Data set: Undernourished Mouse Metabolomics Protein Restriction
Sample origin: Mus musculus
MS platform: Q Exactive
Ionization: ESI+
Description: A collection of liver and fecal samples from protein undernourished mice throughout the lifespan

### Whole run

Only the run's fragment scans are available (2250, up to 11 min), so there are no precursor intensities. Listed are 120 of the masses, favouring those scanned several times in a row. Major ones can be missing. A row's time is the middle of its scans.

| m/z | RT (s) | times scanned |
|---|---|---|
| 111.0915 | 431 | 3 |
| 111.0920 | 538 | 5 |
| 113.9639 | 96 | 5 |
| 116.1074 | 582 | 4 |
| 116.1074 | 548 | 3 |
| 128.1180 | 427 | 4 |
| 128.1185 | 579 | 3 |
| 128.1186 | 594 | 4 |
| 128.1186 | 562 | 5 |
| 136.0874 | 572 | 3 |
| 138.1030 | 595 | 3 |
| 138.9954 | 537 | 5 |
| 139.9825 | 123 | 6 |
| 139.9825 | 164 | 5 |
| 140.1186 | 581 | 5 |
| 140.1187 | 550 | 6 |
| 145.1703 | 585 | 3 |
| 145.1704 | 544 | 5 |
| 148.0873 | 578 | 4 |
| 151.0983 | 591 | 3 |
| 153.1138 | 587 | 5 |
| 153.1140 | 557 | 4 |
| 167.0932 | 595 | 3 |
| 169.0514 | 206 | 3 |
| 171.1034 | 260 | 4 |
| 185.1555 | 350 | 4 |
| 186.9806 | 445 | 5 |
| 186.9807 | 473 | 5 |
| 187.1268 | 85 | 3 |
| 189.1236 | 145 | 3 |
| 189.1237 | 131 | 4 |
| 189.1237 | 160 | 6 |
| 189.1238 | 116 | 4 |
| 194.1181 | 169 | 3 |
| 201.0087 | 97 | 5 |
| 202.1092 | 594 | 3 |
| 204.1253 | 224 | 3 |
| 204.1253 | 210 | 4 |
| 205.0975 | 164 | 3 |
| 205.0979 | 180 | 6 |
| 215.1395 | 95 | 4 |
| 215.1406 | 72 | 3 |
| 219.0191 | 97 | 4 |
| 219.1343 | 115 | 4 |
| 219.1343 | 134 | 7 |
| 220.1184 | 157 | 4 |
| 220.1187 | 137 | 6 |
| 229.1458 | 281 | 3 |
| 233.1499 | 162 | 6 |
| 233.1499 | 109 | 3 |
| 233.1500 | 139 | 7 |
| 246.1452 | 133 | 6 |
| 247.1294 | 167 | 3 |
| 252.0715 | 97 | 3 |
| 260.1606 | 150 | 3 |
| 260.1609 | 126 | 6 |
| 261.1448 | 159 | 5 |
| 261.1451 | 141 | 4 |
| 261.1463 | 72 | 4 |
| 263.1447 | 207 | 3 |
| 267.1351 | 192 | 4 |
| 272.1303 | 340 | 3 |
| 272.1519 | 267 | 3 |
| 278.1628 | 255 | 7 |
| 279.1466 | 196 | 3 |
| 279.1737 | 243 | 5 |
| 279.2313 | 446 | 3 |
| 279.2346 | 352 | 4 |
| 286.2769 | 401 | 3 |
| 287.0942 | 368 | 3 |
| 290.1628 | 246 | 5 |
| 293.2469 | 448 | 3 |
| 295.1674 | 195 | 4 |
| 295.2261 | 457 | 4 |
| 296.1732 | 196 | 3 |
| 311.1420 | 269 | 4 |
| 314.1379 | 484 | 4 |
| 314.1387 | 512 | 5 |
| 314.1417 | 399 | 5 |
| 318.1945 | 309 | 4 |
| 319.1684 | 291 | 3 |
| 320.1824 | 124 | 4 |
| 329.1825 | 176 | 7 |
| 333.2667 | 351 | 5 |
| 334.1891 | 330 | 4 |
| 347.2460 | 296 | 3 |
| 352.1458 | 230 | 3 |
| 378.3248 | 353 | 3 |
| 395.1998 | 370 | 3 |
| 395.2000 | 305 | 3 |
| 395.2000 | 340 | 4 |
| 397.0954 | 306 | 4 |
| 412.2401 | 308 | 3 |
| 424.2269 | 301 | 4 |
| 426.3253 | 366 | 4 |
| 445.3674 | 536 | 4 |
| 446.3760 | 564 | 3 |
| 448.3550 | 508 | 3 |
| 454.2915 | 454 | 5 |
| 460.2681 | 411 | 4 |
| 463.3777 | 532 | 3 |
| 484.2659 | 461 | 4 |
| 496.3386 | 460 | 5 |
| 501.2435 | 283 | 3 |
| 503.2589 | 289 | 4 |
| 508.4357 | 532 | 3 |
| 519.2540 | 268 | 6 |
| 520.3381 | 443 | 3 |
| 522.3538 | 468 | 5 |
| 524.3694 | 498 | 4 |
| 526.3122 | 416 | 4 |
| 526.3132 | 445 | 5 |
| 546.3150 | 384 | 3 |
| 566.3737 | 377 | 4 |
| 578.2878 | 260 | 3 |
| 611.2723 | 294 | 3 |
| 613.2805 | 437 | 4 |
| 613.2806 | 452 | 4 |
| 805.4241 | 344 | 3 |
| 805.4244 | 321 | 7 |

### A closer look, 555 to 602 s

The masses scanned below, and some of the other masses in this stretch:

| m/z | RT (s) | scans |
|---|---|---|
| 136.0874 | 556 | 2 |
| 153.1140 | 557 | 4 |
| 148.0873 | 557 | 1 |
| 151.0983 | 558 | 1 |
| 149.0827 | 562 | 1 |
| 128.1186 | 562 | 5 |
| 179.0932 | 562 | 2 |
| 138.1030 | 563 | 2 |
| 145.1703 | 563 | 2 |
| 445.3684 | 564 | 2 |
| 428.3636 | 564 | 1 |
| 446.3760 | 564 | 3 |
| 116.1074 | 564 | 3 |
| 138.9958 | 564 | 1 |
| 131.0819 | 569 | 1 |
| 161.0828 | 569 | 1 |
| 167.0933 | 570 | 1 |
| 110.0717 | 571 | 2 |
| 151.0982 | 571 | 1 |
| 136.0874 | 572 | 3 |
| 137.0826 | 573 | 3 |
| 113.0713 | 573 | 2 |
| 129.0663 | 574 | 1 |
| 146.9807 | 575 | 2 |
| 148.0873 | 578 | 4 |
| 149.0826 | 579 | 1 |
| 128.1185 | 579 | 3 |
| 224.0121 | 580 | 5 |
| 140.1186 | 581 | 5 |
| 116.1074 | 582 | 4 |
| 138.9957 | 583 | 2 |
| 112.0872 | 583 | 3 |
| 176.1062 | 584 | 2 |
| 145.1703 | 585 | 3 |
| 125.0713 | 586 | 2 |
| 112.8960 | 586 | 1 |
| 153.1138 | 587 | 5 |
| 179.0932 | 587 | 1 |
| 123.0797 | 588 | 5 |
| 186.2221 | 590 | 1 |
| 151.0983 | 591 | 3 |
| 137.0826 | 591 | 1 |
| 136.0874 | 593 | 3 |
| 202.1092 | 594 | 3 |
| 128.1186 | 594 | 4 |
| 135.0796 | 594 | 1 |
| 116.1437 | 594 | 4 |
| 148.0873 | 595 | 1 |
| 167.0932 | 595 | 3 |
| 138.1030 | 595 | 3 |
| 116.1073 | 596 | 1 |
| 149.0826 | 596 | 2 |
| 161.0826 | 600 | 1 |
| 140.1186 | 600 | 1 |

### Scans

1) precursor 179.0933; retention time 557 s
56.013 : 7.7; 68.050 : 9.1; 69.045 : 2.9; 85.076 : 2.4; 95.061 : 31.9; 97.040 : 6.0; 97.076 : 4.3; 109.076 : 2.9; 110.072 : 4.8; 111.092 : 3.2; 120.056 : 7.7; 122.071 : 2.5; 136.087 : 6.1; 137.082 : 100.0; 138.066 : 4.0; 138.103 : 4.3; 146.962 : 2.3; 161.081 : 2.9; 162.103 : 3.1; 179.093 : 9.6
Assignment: Ion formula C8H11N4O+; adduct and structure open. This scan alone may not settle the call. Estimated probability 0.94.
Assigned peaks:
56.013 = C2H2NO+
68.050 = C4H6N+
95.061 = C5H7N2+
97.040 = C4H5N2O+
97.076 = C5H9N2+
110.072 = C5H8N3+
120.056 = C6H6N3+
136.087 = C7H10N3+
137.082 = C6H9N4+
179.093 = C8H11N4O+ (precursor)

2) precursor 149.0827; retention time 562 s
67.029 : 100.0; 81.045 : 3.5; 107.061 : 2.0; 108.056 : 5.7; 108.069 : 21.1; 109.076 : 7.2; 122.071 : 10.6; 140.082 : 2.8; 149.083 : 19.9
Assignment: Ion formula probably C7H9N4+. This scan alone may not settle the call. Estimated probability 0.72.
Assigned peaks:
67.029 = C3H3N2+
108.056 = C5H6N3+
109.076 = C6H9N2+
122.071 = C6H8N3+
149.083 = C7H9N4+ (precursor)
Ranked candidates for C7H8N4 [M+H]+:
(2,6-dimethylpyrimidin-4-yl)cyanamide, Cc1cc(NC#N)nc(C)n1 (0.25)
(4,6-Dimethylpyrimidin-2-yl)cyanamide, Cc1cc(C)nc(NC#N)n1 (0.18)
5,7-dimethyl-[1,2,4]triazolo[1,5-a]pyrimidine, Cc1cc(C)n2ncnc2n1 (0.04)
none of these (0.53)

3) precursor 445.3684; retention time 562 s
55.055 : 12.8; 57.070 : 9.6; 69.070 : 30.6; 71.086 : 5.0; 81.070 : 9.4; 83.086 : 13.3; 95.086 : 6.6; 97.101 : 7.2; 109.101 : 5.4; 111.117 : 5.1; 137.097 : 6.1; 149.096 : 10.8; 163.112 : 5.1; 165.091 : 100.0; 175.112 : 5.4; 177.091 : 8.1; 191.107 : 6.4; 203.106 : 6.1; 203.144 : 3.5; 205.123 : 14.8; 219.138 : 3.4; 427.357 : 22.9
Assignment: Ion formula probably C29H49O3+. This scan alone may not settle the call. Estimated probability 0.72.
Assigned peaks:
55.055 = C4H7+
57.070 = C4H9+
69.070 = C5H9+
71.086 = C5H11+
81.070 = C6H9+
83.086 = C6H11+
95.086 = C7H11+
97.101 = C7H13+
109.101 = C8H13+
111.117 = C8H15+
137.097 = C9H13O+
149.096 = C10H13O+
163.112 = C11H15O+
165.091 = C10H13O2+
175.112 = C12H15O+
177.091 = C11H13O2+
191.107 = C12H15O2+
203.106 = C13H15O2+
205.123 = C13H17O2+
427.357 = C29H47O2+
Ranked candidates for C29H48O3 [M+H]+:
Cc1c(C)c2c(c(C)c1O)CC(=O)C(C)(CCCC(C)CCCC(C)CCCC(C)C)O2 (0.08)
C=C(C)CCCC(C)CCCC(C)CCCC(C)(O)CCC1=C(C)C(=O)C(C)=C(C)C1=O (0.05)
Cc1c(C)c2c(c(C)c1O)CCC(C)(CCCC(C)CCCC(C)CCC1OC1(C)C)O2 (in silico) (0.03)
none of these (0.84)

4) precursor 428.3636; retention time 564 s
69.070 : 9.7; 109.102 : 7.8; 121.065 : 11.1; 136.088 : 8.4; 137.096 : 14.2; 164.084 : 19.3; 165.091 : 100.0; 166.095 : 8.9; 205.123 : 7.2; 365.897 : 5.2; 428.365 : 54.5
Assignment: Ion formula probably C29H47O2+. What was isolated is the M+1 isotope of that ion. Estimated probability 0.89.

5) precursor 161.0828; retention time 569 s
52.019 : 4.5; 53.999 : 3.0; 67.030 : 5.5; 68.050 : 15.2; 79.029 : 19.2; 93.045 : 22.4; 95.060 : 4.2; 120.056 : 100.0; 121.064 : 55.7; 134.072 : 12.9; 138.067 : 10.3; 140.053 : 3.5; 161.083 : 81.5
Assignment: Ion formula probably C8H9N4+. This scan alone may not settle the call. Estimated probability 0.90.
Assigned peaks:
52.019 = C3H2N+
67.030 = C3H3N2+
68.050 = C4H6N+
79.029 = C4H3N2+
93.045 = C5H5N2+
95.060 = C5H7N2+
120.056 = C6H6N3+
134.072 = C7H8N3+
161.083 = C8H9N4+ (precursor)

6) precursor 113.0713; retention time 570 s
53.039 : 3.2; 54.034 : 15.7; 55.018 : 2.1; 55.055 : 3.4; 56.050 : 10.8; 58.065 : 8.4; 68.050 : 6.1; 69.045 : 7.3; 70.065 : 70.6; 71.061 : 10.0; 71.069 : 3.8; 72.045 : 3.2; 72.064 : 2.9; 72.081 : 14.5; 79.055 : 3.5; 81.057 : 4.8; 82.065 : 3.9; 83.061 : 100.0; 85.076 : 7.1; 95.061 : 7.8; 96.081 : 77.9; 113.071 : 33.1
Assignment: Ion formula probably C5H9N2O+. This scan alone may not settle the call. Estimated probability 0.83.
Assigned peaks:
54.034 = C3H4N+
56.050 = C3H6N+
58.065 = C3H8N+
68.050 = C4H6N+
69.045 = C3H5N2+
70.065 = C4H8N+
71.061 = C3H7N2+
83.061 = C4H7N2+
85.076 = C4H9N2+
95.061 = C5H7N2+
113.071 = C5H9N2O+ (precursor)

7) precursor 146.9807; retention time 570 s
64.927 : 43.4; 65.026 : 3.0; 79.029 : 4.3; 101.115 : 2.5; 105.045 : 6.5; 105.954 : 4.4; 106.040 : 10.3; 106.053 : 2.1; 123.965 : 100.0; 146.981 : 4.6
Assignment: Probably not a sample metabolite as such: magnesium adduct ion, MgC2H4N2O2Cl+. Estimated probability 0.69.

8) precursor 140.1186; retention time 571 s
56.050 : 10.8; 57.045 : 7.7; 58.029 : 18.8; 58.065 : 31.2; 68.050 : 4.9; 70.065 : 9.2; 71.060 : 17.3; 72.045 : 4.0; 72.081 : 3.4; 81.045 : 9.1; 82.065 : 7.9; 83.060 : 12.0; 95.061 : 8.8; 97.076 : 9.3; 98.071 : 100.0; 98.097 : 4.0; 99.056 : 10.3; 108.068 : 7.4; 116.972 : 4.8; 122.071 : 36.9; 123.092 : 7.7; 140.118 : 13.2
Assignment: C7H14N3+; most likely C7H13N3 as [M+H]+. No structure assigned. Estimated probability 0.88.
Assigned peaks:
56.050 = C3H6N+
57.045 = C2H5N2+
58.065 = C3H8N+
68.050 = C4H6N+
70.065 = C4H8N+
71.060 = C3H7N2+
81.045 = C4H5N2+
82.065 = C5H8N+
83.060 = C4H7N2+
95.061 = C5H7N2+
97.076 = C5H9N2+
98.071 = C4H8N3+
123.092 = C7H11N2+
140.118 = C7H14N3+ (precursor)

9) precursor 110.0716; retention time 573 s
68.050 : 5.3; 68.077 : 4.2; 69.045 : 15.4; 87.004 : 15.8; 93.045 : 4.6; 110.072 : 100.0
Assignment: Ion formula C5H8N3+; adduct and structure open. Estimated probability 1.00.
Assigned peaks:
68.050 = C4H6N+
69.045 = C3H5N2+
93.045 = C5H5N2+
110.072 = C5H8N3+ (precursor)

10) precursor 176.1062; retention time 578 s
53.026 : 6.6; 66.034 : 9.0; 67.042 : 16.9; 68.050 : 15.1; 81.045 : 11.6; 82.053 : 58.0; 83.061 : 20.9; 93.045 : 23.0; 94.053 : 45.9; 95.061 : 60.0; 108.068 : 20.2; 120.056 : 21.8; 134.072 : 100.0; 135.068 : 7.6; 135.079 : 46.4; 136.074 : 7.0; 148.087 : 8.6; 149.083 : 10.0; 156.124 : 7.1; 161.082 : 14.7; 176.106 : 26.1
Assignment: Ion formula probably C11H14NO+.

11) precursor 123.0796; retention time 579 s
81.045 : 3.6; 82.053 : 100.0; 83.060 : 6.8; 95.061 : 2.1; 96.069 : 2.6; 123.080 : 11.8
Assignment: Ion formula probably C8H11O+. This scan alone may not settle the call. Some main peaks are unassigned, so the spectrum may be mixed.

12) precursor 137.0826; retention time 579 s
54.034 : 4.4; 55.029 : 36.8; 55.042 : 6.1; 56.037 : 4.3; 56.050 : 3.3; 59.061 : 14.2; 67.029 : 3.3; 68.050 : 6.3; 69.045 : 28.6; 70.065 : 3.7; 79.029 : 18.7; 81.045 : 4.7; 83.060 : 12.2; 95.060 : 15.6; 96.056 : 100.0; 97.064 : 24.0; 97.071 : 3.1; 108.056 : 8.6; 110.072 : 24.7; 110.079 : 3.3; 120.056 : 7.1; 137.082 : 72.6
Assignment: Ion formula C6H9N4+; adduct and structure open. This scan alone may not settle the call. Estimated probability 0.94.
Assigned peaks:
54.034 = C3H4N+
55.029 = C2H3N2+
59.061 = C2H7N2+
68.050 = C4H6N+
69.045 = C3H5N2+
79.029 = C4H3N2+
81.045 = C4H5N2+
83.060 = C4H7N2+
95.060 = C5H7N2+
96.056 = C4H6N3+
108.056 = C5H6N3+
110.072 = C5H8N3+
120.056 = C6H6N3+
137.082 = C6H9N4+ (precursor)

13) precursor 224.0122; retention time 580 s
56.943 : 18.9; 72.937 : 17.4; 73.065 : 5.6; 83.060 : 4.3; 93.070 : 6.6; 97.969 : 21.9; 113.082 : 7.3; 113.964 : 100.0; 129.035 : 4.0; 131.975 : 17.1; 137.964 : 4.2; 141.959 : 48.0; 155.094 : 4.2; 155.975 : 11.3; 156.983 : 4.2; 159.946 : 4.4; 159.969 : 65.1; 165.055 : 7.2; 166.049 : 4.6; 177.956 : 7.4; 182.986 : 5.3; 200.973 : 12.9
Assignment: Likely inorganic or metal-containing ion. Estimated probability 0.80.

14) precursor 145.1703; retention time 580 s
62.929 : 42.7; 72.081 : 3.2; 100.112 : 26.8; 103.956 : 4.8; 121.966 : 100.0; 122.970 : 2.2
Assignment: C8H21N2+; most likely C8H20N2 as [M+H]+. No structure assigned. Some main peaks are unassigned, so the spectrum may be mixed.

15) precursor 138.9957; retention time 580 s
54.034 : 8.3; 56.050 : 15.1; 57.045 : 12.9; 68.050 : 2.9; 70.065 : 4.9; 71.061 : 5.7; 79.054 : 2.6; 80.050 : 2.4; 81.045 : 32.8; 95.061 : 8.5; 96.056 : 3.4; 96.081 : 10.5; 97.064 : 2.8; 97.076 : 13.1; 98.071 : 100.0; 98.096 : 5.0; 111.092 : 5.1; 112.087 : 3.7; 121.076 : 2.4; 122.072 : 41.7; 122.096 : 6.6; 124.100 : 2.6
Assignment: Probably not a sample metabolite as such: iron adduct ion, FeC4H7N2+. This scan alone may not settle the call. Estimated probability 0.86.

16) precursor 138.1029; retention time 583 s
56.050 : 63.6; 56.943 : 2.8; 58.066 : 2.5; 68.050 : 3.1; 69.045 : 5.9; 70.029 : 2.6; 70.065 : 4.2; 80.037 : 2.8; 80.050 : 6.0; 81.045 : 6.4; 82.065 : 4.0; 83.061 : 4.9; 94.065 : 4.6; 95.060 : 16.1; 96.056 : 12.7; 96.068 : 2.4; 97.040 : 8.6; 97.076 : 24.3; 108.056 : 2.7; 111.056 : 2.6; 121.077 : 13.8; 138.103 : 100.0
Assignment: Ion formula C7H12N3+; adduct and structure open. This scan alone may not settle the call. Estimated probability 0.98.
Assigned peaks:
56.050 = C3H6N+
68.050 = C4H6N+
69.045 = C3H5N2+
70.065 = C4H8N+
80.050 = C5H6N+
81.045 = C4H5N2+
82.065 = C5H8N+
83.061 = C4H7N2+
94.065 = C6H8N+
95.060 = C5H7N2+
96.056 = C4H6N3+
97.076 = C5H9N2+
108.056 = C5H6N3+
121.077 = C7H9N2+
138.103 = C7H12N3+ (precursor)

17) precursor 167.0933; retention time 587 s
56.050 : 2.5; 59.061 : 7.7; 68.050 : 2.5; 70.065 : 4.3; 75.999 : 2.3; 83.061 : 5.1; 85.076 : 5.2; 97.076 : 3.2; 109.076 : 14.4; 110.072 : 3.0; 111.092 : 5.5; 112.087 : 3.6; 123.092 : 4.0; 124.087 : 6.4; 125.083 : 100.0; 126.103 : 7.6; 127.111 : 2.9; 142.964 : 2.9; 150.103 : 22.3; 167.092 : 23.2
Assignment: C7H11N4O+; most likely C7H10N4O as [M+H]+. No structure assigned. Estimated probability 0.90.
Assigned peaks:
59.061 = C2H7N2+
70.065 = C4H8N+
83.061 = C4H7N2+
85.076 = C4H9N2+
109.076 = C6H9N2+
111.092 = C6H11N2+
124.087 = C6H10N3+
125.083 = C5H9N4+
167.092 = C7H11N4O+ (precursor)
Ranked candidates for C7H10N4O [M+H]+:
CC(=O)Nc1nc(C)nc(C)n1 (in silico) (0.09)
CC(=O)Nc1nnc(C)c(C)n1 (in silico) (0.05)
N-(4-amino-2-methylpyrimidin-5-yl)acetamide, CC(=O)Nc1cnc(C)nc1N (0.04)
none of these (0.82)

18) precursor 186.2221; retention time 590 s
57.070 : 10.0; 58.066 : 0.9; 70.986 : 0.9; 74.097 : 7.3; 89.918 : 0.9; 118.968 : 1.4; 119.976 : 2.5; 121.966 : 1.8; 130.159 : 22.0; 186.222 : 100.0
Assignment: Ion formula probably C12H28N+. This scan alone may not settle the call. Estimated probability 0.73.
Assigned peaks:
57.070 = C4H9+
74.097 = C4H12N+
130.159 = C8H20N+
186.222 = C12H28N+ (precursor)

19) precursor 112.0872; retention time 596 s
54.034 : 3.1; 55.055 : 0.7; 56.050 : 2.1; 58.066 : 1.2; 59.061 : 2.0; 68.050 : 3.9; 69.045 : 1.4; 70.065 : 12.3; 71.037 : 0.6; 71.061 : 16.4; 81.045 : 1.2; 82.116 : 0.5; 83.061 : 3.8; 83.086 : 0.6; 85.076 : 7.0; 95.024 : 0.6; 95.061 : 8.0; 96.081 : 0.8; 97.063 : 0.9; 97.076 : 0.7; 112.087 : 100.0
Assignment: Ion formula C5H10N3+; adduct and structure open. This scan alone may not settle the call. Estimated probability 0.96.
Assigned peaks:
54.034 = C3H4N+
55.055 = C4H7+
56.050 = C3H6N+
58.066 = C3H8N+
59.061 = C2H7N2+
68.050 = C4H6N+
69.045 = C3H5N2+
70.065 = C4H8N+
71.061 = C3H7N2+
81.045 = C4H5N2+
83.061 = C4H7N2+
85.076 = C4H9N2+
95.061 = C5H7N2+
112.087 = C5H10N3+ (precursor)

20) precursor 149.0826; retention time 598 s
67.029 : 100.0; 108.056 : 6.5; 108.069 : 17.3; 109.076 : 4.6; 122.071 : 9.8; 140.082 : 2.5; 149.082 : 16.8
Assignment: C7H9N4+; most likely C7H8N4 as [M+H]+. No structure assigned. This scan alone may not settle the call. Estimated probability 0.87.
Assigned peaks:
67.029 = C3H3N2+
108.056 = C5H6N3+
109.076 = C6H9N2+
122.071 = C6H8N3+
149.082 = C7H9N4+ (precursor)
Ranked candidates for C7H8N4 [M+H]+:
(2,6-dimethylpyrimidin-4-yl)cyanamide, Cc1cc(NC#N)nc(C)n1 (0.35)
(4,6-Dimethylpyrimidin-2-yl)cyanamide, Cc1cc(C)nc(NC#N)n1 (0.25)
5,7-dimethyl-[1,2,4]triazolo[1,5-a]pyrimidine, Cc1cc(C)n2ncnc2n1 (0.05)
none of these (0.35)

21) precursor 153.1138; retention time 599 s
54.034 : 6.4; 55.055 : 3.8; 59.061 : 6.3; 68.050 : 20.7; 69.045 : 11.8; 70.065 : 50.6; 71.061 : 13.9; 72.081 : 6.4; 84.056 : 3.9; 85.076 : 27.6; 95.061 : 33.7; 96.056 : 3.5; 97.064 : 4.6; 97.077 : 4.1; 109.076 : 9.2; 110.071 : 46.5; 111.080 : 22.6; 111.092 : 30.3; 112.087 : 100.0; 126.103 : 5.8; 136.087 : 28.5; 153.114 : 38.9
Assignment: Ion formula C7H13N4+; adduct and structure open. This scan alone may not settle the call. Estimated probability 0.96.
Assigned peaks:
54.034 = C3H4N+
59.061 = C2H7N2+
68.050 = C4H6N+
69.045 = C3H5N2+
70.065 = C4H8N+
71.061 = C3H7N2+
72.081 = C4H10N+
85.076 = C4H9N2+
95.061 = C5H7N2+
97.077 = C5H9N2+
109.076 = C6H9N2+
110.071 = C5H8N3+
111.092 = C6H11N2+
112.087 = C5H10N3+
126.103 = C6H12N3+
136.087 = C7H10N3+
153.114 = C7H13N4+ (precursor)

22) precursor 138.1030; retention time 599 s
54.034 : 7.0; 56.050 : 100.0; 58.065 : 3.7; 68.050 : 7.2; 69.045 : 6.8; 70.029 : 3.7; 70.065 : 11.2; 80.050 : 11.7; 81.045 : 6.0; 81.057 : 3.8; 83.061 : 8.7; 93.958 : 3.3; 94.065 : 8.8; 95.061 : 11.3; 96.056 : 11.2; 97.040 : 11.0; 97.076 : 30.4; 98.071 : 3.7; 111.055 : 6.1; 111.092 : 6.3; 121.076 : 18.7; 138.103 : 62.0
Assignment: Ion formula C7H12N3+; adduct and structure open. This scan alone may not settle the call. Estimated probability 0.98.
Assigned peaks:
54.034 = C3H4N+
56.050 = C3H6N+
68.050 = C4H6N+
69.045 = C3H5N2+
70.065 = C4H8N+
80.050 = C5H6N+
81.045 = C4H5N2+
83.061 = C4H7N2+
94.065 = C6H8N+
95.061 = C5H7N2+
96.056 = C4H6N3+
97.076 = C5H9N2+
111.092 = C6H11N2+
121.076 = C7H9N2+
138.103 = C7H12N3+ (precursor)

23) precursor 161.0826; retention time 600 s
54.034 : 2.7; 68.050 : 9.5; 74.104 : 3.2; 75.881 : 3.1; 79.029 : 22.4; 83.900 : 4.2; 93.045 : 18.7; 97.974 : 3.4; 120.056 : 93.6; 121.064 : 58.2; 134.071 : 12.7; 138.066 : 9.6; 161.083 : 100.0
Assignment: Ion formula C8H9N4+; adduct and structure open. This scan alone may not settle the call. Estimated probability 0.92.
Assigned peaks:
68.050 = C4H6N+
79.029 = C4H3N2+
93.045 = C5H5N2+
120.056 = C6H6N3+
134.071 = C7H8N3+
161.083 = C8H9N4+ (precursor)

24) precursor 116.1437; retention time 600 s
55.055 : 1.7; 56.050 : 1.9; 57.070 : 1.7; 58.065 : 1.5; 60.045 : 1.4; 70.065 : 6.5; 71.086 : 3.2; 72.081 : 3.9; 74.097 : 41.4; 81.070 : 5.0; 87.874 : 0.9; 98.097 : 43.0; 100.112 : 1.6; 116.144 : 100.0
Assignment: C7H18N+; most likely C7H17N as [M+H]+. No structure assigned.

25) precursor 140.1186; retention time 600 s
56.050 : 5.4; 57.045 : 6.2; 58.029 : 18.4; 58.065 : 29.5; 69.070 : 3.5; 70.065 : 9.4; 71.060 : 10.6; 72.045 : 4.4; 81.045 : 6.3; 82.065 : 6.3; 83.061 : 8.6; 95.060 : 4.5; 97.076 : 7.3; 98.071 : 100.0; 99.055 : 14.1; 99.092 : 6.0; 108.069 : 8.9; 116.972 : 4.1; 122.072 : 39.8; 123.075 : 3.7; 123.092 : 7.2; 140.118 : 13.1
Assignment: C7H14N3+; most likely C7H13N3 as [M+H]+. No structure assigned. Estimated probability 0.88.
Assigned peaks:
56.050 = C3H6N+
57.045 = C2H5N2+
58.065 = C3H8N+
70.065 = C4H8N+
71.060 = C3H7N2+
81.045 = C4H5N2+
82.065 = C5H8N+
83.061 = C4H7N2+
95.060 = C5H7N2+
97.076 = C5H9N2+
98.071 = C4H8N3+
99.092 = C5H11N2+
123.092 = C7H11N2+
140.118 = C7H14N3+ (precursor)

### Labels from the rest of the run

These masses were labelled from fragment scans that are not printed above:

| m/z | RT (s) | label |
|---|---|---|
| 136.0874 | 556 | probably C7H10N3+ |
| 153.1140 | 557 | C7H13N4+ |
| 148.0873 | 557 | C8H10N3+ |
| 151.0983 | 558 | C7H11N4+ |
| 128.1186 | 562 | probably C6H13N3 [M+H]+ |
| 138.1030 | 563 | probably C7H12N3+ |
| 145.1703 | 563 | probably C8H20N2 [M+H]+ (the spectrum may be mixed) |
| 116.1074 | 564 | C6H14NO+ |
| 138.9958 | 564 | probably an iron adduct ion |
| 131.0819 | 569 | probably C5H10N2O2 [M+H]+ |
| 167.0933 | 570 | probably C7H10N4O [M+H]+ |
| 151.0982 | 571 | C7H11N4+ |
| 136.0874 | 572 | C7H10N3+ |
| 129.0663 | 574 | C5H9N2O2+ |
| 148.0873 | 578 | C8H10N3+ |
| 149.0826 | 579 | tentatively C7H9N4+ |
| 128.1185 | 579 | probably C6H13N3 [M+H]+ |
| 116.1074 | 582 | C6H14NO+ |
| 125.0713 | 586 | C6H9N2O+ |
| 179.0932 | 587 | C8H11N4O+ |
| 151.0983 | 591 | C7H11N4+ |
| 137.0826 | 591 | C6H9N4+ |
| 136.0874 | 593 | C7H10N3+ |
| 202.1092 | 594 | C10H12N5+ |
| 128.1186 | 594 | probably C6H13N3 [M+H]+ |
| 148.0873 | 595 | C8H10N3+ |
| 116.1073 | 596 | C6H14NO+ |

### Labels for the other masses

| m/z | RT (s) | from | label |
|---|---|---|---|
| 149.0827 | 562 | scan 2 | tentatively C7H9N4+ |
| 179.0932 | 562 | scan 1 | probably C8H11N4O+ |
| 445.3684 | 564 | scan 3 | tentatively C29H49O3+ |
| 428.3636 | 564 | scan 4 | perhaps an isotope peak of C29H47O2+ |
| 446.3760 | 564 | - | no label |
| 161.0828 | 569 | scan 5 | tentatively C8H9N4+ |
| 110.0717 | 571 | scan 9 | C5H8N3+ |
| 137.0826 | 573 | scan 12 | probably C6H9N4+ |
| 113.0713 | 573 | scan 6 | tentatively C5H9N2O+ |
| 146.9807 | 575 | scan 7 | probably a magnesium adduct ion |
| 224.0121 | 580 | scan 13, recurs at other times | probably an inorganic or metal-containing ion (perhaps background, or a peak's tail) |
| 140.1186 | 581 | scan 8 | probably C7H13N3 [M+H]+ |
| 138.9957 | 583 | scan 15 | probably an iron adduct ion |
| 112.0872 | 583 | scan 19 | probably C5H10N3+ |
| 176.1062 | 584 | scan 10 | tentatively C11H14NO+ |
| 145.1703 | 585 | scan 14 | probably C8H20N2 [M+H]+ (the spectrum may be mixed) |
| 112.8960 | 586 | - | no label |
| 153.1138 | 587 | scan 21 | probably C7H13N4+ |
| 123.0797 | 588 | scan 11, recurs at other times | tentatively C8H11O+ (the spectrum may be mixed) (perhaps background, or a peak's tail) |
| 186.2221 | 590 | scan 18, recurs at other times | tentatively C12H28N+ (perhaps background, or a peak's tail) |
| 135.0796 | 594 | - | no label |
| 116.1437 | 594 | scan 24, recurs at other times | probably C7H17N [M+H]+ (perhaps background, or a peak's tail) |
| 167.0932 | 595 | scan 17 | probably C7H10N4O [M+H]+ |
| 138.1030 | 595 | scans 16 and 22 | probably C7H12N3+ |
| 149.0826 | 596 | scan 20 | probably C7H8N4 [M+H]+ |
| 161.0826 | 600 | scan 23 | probably C8H9N4+ |
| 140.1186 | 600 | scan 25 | probably C7H13N3 [M+H]+ |